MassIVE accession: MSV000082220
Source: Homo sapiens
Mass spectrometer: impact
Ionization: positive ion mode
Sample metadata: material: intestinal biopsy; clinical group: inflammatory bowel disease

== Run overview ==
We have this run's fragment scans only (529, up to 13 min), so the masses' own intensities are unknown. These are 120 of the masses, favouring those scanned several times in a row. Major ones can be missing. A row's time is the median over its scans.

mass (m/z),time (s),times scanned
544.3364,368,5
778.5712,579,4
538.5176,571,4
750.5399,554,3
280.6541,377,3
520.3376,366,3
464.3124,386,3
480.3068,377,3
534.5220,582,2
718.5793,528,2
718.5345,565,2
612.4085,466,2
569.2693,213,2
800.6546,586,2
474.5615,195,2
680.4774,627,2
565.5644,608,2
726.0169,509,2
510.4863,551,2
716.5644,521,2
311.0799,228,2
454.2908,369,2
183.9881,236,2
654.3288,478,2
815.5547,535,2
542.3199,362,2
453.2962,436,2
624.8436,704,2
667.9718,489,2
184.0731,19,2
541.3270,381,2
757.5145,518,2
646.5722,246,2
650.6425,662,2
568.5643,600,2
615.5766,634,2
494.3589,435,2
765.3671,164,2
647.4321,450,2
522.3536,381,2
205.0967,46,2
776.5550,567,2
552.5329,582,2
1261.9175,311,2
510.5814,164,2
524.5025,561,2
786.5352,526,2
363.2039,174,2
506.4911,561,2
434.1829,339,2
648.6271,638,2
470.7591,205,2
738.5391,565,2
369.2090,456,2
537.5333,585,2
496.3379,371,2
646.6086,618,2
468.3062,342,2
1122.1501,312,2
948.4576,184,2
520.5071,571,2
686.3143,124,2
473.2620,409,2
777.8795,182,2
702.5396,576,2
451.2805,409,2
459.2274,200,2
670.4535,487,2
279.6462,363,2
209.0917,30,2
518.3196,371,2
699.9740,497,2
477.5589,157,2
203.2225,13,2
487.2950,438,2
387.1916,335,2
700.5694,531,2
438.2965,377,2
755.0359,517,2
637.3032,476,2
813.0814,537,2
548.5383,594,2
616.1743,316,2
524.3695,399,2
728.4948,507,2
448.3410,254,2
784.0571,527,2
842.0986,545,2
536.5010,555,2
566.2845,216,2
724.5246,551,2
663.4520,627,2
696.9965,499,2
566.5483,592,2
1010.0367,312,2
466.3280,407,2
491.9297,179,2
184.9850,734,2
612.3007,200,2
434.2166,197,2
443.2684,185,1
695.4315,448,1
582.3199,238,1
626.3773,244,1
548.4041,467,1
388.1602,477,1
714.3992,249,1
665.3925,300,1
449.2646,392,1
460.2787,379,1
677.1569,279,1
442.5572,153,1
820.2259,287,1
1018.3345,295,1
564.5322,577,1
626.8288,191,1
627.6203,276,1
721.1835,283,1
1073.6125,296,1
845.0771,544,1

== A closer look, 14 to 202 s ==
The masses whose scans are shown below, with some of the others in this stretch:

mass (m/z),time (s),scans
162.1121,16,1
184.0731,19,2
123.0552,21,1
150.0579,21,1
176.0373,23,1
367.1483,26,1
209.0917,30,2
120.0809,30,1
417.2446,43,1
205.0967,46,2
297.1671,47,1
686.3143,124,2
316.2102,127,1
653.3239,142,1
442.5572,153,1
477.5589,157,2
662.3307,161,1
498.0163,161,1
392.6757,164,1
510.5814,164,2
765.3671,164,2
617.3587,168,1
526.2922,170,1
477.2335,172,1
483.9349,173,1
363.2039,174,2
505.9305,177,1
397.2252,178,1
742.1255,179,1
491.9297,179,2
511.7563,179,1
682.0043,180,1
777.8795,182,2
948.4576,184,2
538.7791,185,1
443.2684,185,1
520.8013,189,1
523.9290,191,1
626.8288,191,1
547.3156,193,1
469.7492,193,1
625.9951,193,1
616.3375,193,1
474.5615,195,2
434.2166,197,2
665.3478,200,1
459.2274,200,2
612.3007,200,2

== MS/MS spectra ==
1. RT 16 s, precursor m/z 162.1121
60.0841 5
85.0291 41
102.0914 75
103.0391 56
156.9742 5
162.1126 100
Ion formula C7H16NO3+; adduct and structure open. (p = 1.00).
Assigned peaks:
- m/z 85.0291 C4H5O2+
- m/z 102.0914 C5H12NO+
- m/z 103.0391 C4H7O3+
- m/z 162.1126 C7H16NO3+ (precursor)

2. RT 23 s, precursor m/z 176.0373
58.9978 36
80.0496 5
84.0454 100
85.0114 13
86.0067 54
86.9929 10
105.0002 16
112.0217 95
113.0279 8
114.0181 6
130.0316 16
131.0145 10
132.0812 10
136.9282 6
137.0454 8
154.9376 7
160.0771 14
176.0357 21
Ion formula C6H10NO3S+; adduct and structure open. (p = 0.97). Likely class: Carboxylic acids and derivatives. This scan alone may not settle the call.
Assigned peaks:
- m/z 80.0496 C5H6N+
- m/z 85.0114 C4H5S+
- m/z 86.0067 C3H4NS+
- m/z 105.0002 C3H5O2S+
- m/z 112.0217 C5H6NS+
- m/z 114.0181 C4H4NO3+
- m/z 130.0316 C5H8NOS+
- m/z 176.0357 C6H10NO3S+ (precursor)
Candidates for C6H9NO3S [M+H]+, with the chance of each:
- 0.24 2-acetyl-1,3-thiazolidine-4-carboxylic acid, CC(=O)C1NC(C(=O)O)CS1
- 0.03 O=CCC1NC(C(=O)O)CS1 (in silico)
- 0.73 none of these

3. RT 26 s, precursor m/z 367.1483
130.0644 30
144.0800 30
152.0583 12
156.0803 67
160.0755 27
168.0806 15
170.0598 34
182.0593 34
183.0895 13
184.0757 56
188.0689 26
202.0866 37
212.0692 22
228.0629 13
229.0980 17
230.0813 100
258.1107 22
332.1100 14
The ion at 184.0757 would be the monomer if this is a proton-bound dimer. Fragments with one fitting formula: 156.0803 C11H10N+, 144.0800 C10H10N+, 130.0644 C9H8N+.

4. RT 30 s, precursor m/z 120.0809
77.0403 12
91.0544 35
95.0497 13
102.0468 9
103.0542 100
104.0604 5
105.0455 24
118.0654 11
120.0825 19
Ion formula C8H10N+; adduct and structure open. (p = 1.00).
Assigned peaks:
- m/z 91.0544 C7H7+
- m/z 103.0542 C8H7+

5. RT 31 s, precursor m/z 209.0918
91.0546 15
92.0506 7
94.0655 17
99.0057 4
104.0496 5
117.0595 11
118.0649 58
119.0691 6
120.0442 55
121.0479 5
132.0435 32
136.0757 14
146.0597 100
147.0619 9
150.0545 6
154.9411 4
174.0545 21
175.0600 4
Neutral formula C10H12N2O3 ([M+H]+); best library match Kynurenine, SMILES Nc1ccccc1C(=O)CC(N)C(=O)O.
Assigned peaks:
- m/z 91.0546 C7H7+
- m/z 94.0655 C6H8N+
- m/z 104.0496 C7H6N+
- m/z 118.0649 C8H8N+
- m/z 120.0442 C7H6NO+
- m/z 132.0435 C8H6NO+
- m/z 136.0757 C8H10NO+
- m/z 146.0597 C9H8NO+
- m/z 174.0545 C10H8NO2+

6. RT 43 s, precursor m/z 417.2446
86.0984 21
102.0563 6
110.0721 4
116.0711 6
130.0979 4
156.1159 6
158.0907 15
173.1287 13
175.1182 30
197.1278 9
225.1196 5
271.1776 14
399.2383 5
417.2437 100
Likely formula C17H32N6O6 ([M+H]+, ion C17H33N6O6+). (p = 0.90).
Assigned peaks:
- m/z 116.0711 C5H10NO2+
- m/z 130.0979 C5H12N3O+
- m/z 173.1287 C8H17N2O2+
- m/z 175.1182 C6H15N4O2+
- m/z 197.1278 C10H17N2O2+
- m/z 225.1196 C6H17N4O5+
- m/z 417.2437 C17H33N6O6+ (precursor)

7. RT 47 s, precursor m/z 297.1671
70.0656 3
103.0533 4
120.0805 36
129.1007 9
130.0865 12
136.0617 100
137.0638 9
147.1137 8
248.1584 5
Fragments with one fitting formula: 130.0865 C6H12NO2+, 120.0805 C8H10N+.

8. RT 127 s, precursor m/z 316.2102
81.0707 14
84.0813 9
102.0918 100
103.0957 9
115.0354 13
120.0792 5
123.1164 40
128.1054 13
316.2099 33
Likely formula C16H29NO5 ([M+H]+, ion C16H30NO5+). (p = 0.91).
Assigned peaks:
- m/z 81.0707 C6H9+
- m/z 84.0813 C5H10N+
- m/z 102.0918 C5H12NO+
- m/z 123.1164 C9H15+
- m/z 316.2099 C16H30NO5+ (precursor)
Candidates for C16H29NO5 [M+H]+, with the chance of each:
- 0.11 COC(=O)CCC(=O)OCCN1C(C)(C)CC(O)CC1(C)C
- 0.03 CC1(C)CC(OC(=O)CCCC(=O)O)CC(C)(C)N1CCO (in silico)
- 0.03 COC(=O)CCC(=O)OC1CC(C)(C)N(CCO)C(C)(C)C1 (in silico)
- 0.83 none of these

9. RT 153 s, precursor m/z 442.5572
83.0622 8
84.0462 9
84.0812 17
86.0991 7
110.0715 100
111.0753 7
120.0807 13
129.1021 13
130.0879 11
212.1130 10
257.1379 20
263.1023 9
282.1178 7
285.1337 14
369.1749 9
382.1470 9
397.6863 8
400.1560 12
Fragments with one fitting formula: 120.0807 C8H10N+, 84.0812 C5H10N+.

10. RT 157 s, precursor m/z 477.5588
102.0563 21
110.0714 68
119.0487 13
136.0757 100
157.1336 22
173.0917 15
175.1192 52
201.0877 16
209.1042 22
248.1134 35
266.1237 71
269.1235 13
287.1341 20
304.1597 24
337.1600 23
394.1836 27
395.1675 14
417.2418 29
Fragments with one fitting formula: 173.0917 C7H13N2O3+, 157.1336 C8H17N2O+, 136.0757 C8H10NO+.

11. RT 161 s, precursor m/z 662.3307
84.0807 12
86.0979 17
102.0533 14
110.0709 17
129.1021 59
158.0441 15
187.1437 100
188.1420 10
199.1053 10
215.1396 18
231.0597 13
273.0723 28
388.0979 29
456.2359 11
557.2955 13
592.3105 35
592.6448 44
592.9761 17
Fragments with one fitting formula: 110.0709 C5H8N3+, 84.0807 C5H10N+.

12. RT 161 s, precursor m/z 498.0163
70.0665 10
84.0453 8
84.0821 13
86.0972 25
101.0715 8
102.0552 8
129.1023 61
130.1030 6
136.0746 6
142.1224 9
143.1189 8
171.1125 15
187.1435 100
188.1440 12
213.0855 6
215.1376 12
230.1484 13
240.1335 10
Fragments with one fitting formula: 171.1125 C8H15N2O2+, 142.1224 C8H16NO+, 102.0552 C4H8NO2+.

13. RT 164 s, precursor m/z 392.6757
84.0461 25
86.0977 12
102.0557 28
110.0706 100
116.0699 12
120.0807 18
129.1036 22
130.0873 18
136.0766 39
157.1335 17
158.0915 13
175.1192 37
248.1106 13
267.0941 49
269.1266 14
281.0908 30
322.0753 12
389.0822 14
Fragments with one fitting formula: 158.0915 C6H12N3O2+, 157.1335 C8H17N2O+, 120.0807 C8H10N+, 116.0699 C5H10NO2+, 110.0706 C5H8N3+.

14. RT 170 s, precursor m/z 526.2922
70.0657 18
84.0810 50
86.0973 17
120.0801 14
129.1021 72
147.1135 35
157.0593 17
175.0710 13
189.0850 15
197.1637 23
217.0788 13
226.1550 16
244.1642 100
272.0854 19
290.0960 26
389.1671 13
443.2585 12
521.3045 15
Fragments with one fitting formula: 120.0801 C8H10N+, 84.0810 C5H10N+, 70.0657 C4H8N+.

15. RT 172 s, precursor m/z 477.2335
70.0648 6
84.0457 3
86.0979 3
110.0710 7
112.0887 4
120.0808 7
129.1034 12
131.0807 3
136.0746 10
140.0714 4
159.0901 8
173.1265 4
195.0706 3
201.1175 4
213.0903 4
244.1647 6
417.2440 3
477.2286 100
Fragments with one fitting formula: 131.0807 C5H11N2O2+, 120.0808 C8H10N+, 110.0710 C5H8N3+, 70.0648 C4H8N+.

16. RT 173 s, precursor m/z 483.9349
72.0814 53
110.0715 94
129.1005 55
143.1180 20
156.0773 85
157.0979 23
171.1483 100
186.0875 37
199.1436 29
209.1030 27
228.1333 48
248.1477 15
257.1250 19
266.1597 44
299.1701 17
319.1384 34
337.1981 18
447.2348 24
Fragments with one fitting formula: 143.1180 C7H15N2O+.

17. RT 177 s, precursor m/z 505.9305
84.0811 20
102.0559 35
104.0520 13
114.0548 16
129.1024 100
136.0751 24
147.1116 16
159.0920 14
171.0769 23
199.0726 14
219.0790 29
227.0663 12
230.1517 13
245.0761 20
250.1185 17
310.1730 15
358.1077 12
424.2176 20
Fragments with one fitting formula: 159.0920 C10H11N2+, 114.0548 C5H8NO2+, 84.0811 C5H10N+.

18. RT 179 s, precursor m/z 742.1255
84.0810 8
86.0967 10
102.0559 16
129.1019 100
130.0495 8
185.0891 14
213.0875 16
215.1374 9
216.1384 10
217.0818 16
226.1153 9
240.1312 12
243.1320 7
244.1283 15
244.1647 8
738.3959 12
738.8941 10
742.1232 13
Fragments with one fitting formula: 130.0495 C5H8NO3+, 86.0967 C5H12N+, 84.0810 C5H10N+.

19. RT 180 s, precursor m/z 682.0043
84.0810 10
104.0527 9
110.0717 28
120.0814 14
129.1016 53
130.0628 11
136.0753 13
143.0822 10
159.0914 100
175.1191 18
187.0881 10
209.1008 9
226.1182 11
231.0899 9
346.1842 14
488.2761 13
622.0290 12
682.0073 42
Fragments with one fitting formula: 159.0914 C10H11N2+, 136.0753 C8H10NO+, 84.0810 C5H10N+.

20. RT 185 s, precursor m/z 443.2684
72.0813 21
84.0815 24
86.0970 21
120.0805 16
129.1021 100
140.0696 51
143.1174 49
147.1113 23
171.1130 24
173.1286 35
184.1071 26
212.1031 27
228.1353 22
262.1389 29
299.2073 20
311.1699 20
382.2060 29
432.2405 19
Fragments with one fitting formula: 143.1174 C7H15N2O+, 120.0805 C8H10N+, 72.0813 C4H10N+.

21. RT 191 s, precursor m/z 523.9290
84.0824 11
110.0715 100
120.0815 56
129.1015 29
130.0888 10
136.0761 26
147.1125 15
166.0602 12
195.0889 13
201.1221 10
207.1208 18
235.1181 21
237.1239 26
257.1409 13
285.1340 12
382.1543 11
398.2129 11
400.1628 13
Fragments with one fitting formula: 147.1125 C6H15N2O2+, 136.0761 C8H10NO+.

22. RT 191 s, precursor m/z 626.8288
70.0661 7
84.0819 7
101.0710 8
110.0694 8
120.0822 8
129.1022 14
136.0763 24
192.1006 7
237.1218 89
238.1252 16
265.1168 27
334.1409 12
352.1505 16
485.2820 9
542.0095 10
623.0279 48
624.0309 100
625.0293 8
Fragments with one fitting formula: 101.0710 C4H9N2O+.

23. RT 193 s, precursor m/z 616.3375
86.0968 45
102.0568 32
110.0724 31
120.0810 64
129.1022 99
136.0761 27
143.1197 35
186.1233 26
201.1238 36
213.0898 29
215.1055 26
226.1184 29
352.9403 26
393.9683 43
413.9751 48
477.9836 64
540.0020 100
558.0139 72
Fragments with one fitting formula: 120.0810 C8H10N+, 86.0968 C5H12N+.

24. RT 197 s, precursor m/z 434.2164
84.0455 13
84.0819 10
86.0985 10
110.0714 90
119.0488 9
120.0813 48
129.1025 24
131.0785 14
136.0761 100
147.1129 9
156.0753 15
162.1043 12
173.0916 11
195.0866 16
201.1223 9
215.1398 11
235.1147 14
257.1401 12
Fragments with one fitting formula: 173.0916 C7H13N2O3+, 147.1129 C6H15N2O2+, 136.0761 C8H10NO+.

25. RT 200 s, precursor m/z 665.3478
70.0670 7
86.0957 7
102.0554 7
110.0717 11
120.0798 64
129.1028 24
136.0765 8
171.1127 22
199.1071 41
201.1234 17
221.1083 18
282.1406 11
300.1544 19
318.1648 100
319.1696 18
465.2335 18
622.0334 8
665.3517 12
Likely formula C31H48N6O10 ([M+H]+, ion C31H49N6O10+). (p = 0.93). Likely class: Polypeptides.
Assigned peaks:
- m/z 86.0957 C5H12N+
- m/z 102.0554 C4H8NO2+
- m/z 110.0717 C5H8N3+
- m/z 120.0798 C8H10N+
- m/z 171.1127 C8H15N2O2+
- m/z 199.1071 C9H15N2O3+
- m/z 201.1234 C9H17N2O3+
- m/z 282.1406 C8H20N5O6+
- m/z 300.1544 C13H22N3O5+
- m/z 318.1648 C13H24N3O6+
- m/z 465.2335 C22H33N4O7+
- m/z 665.3517 C31H49N6O10+ (precursor)

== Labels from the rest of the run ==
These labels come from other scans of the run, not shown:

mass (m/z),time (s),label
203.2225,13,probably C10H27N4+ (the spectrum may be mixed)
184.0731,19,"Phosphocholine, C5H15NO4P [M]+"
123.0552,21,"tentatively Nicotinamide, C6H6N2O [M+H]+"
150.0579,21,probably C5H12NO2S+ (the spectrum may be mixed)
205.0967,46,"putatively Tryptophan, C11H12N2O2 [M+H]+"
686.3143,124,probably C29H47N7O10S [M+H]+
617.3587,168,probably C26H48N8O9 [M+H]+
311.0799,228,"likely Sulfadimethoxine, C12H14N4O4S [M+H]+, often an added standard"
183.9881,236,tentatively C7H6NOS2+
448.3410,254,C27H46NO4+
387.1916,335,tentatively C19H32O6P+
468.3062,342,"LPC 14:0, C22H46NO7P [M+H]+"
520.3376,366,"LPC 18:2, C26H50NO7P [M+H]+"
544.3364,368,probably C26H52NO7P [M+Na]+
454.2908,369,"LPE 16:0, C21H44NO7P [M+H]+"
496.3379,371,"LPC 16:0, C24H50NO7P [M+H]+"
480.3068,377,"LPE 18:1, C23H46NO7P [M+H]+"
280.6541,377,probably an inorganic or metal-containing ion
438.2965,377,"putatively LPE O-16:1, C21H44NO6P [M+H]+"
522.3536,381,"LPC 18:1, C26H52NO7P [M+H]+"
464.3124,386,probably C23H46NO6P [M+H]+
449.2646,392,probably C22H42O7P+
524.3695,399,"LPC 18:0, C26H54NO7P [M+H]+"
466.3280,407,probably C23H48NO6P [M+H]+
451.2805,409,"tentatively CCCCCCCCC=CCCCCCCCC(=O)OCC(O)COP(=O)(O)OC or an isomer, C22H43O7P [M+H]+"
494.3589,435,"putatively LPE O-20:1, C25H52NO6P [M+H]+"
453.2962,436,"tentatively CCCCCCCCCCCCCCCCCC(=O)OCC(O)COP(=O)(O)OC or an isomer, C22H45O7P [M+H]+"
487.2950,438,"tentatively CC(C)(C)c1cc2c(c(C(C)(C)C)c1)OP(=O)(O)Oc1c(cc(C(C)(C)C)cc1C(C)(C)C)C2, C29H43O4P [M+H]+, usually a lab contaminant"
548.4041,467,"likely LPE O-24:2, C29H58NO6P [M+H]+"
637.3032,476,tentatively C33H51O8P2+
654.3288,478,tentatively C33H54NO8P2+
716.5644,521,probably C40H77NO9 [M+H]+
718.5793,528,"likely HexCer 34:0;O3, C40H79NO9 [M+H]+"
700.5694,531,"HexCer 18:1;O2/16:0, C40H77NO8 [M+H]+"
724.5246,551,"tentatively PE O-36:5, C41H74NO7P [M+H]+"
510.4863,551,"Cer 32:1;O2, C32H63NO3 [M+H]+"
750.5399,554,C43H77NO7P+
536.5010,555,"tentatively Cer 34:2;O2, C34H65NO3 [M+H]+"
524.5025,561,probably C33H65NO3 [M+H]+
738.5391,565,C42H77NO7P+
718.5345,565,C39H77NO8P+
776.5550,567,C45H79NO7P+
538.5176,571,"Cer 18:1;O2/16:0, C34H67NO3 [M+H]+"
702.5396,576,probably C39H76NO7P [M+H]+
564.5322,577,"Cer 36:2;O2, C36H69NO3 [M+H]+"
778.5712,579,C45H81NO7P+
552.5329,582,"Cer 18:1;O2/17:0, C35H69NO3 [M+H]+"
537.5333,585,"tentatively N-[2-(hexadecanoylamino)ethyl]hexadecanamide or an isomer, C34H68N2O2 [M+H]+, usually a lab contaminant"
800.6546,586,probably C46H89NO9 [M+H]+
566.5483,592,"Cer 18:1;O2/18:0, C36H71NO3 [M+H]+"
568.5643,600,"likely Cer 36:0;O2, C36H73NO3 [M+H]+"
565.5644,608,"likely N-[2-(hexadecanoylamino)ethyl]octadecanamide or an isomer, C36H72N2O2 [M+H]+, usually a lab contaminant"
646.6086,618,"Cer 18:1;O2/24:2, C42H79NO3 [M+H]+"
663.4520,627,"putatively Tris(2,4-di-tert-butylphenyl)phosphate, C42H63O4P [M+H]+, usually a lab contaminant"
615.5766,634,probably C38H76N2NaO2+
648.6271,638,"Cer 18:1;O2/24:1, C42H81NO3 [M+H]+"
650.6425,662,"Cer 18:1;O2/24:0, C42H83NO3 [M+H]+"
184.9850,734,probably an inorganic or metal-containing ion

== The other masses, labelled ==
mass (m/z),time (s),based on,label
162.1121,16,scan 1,C7H16NO3+
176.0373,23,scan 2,probably C6H10NO3S+
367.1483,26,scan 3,not assigned
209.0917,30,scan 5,"putatively Kynurenine, C10H12N2O3 [M+H]+"
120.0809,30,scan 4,C8H10N+
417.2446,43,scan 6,probably C17H32N6O6 [M+H]+
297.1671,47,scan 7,not assigned
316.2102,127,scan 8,probably C16H29NO5 [M+H]+
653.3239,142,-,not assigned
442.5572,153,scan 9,not assigned
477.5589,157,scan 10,not assigned
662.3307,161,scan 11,not assigned
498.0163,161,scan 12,not assigned
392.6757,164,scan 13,not assigned
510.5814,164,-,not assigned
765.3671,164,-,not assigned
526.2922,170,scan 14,not assigned
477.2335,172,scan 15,not assigned
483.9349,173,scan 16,not assigned
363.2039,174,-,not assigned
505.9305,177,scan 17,not assigned
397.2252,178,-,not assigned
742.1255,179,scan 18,not assigned
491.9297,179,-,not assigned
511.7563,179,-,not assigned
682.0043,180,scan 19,not assigned
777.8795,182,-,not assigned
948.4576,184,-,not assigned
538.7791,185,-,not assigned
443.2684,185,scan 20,not assigned
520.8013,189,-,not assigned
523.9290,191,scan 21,not assigned
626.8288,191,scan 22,not assigned
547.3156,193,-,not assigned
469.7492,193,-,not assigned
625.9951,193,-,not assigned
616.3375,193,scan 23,not assigned
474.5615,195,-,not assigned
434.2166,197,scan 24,not assigned
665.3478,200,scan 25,probably C31H48N6O10 [M+H]+
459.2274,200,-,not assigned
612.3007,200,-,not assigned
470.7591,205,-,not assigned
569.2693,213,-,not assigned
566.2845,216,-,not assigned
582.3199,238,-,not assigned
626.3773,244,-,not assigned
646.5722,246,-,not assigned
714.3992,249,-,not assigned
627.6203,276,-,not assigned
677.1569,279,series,"probably a PEG-type polymer or detergent, in a series 44.026 Da apart in neutral mass"
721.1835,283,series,"probably a PEG-type polymer or detergent, in a series 44.026 Da apart in neutral mass"
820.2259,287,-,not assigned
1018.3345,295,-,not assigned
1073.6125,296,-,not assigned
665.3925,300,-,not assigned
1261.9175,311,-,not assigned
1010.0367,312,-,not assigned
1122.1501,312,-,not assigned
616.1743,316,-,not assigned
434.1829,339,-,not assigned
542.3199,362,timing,probably [M+Na]+ of the molecule that gives 520.3376 (LPC 18:2)
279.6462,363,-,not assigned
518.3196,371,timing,probably [M+Na]+ of the molecule that gives 496.3379 (LPC 16:0)
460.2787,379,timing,probably [M+Na]+ of the molecule that gives 438.2965 (putatively LPE O-16:1)
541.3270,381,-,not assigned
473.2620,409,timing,probably [M+Na]+ of the molecule that gives 451.2805 (tentatively CCCCCCCCC=CCCCCCCCC(=O)OCC(O)COP(=O)(O)OC or an isomer)
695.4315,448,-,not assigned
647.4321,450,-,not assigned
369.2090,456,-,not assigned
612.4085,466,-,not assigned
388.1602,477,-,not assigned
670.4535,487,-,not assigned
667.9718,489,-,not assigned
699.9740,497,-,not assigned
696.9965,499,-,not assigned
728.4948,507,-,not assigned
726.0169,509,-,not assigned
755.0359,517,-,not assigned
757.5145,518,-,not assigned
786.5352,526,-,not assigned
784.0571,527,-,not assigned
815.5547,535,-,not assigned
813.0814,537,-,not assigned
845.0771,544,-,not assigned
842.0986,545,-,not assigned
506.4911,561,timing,probably [M+H-H2O]+ of the molecule that gives 524.5025 (C33H65NO3)
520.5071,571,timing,probably [M+H-H2O]+ of the molecule that gives 538.5176 (Cer 18:1;O2/16:0)
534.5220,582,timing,probably [M+H-H2O]+ of the molecule that gives 552.5329 (Cer 18:1;O2/17:0)
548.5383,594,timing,probably [M+H-H2O]+ of the molecule that gives 566.5483 (Cer 18:1;O2/18:0)
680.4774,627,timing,"probably [M+NH4]+ of the molecule that gives 663.4520 (putatively Tris(2,4-di-tert-butylphenyl)phosphate), usually a lab contaminant"
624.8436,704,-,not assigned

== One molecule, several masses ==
- At 366 s, 2 masses probably come from one molecule, LPC 18:2 (C26H50NO7P): 520.3376 [M+H]+ and 542.3199 [M+Na]+.
- At 371 s, 2 masses probably come from one molecule, LPC 16:0 (C24H50NO7P): 496.3379 [M+H]+ and 518.3196 [M+Na]+.
- At 377 s, 2 masses probably come from one molecule, putatively LPE O-16:1 (C21H44NO6P): 438.2965 [M+H]+ and 460.2787 [M+Na]+.
- At 409 s, 2 masses probably come from one molecule, tentatively CCCCCCCCC=CCCCCCCCC(=O)OCC(O)COP(=O)(O)OC or an isomer (C22H43O7P): 451.2805 [M+H]+ and 473.2620 [M+Na]+.
- At 561 s, 2 masses probably come from one molecule, C33H65NO3: 524.5025 [M+H]+ and 506.4911 [M+H-H2O]+.
- At 571 s, 2 masses probably come from one molecule, Cer 18:1;O2/16:0 (C34H67NO3): 538.5176 [M+H]+ and 520.5071 [M+H-H2O]+.
- At 582 s, 2 masses probably come from one molecule, Cer 18:1;O2/17:0 (C35H69NO3): 552.5329 [M+H]+ and 534.5220 [M+H-H2O]+.
- At 592 s, 2 masses probably come from one molecule, Cer 18:1;O2/18:0 (C36H71NO3): 566.5483 [M+H]+ and 548.5383 [M+H-H2O]+.
- At 627 s, 2 masses probably come from one molecule, putatively Tris(2,4-di-tert-butylphenyl)phosphate (C42H63O4P), usually a lab contaminant: 663.4520 [M+H]+ and 680.4774 [M+NH4]+.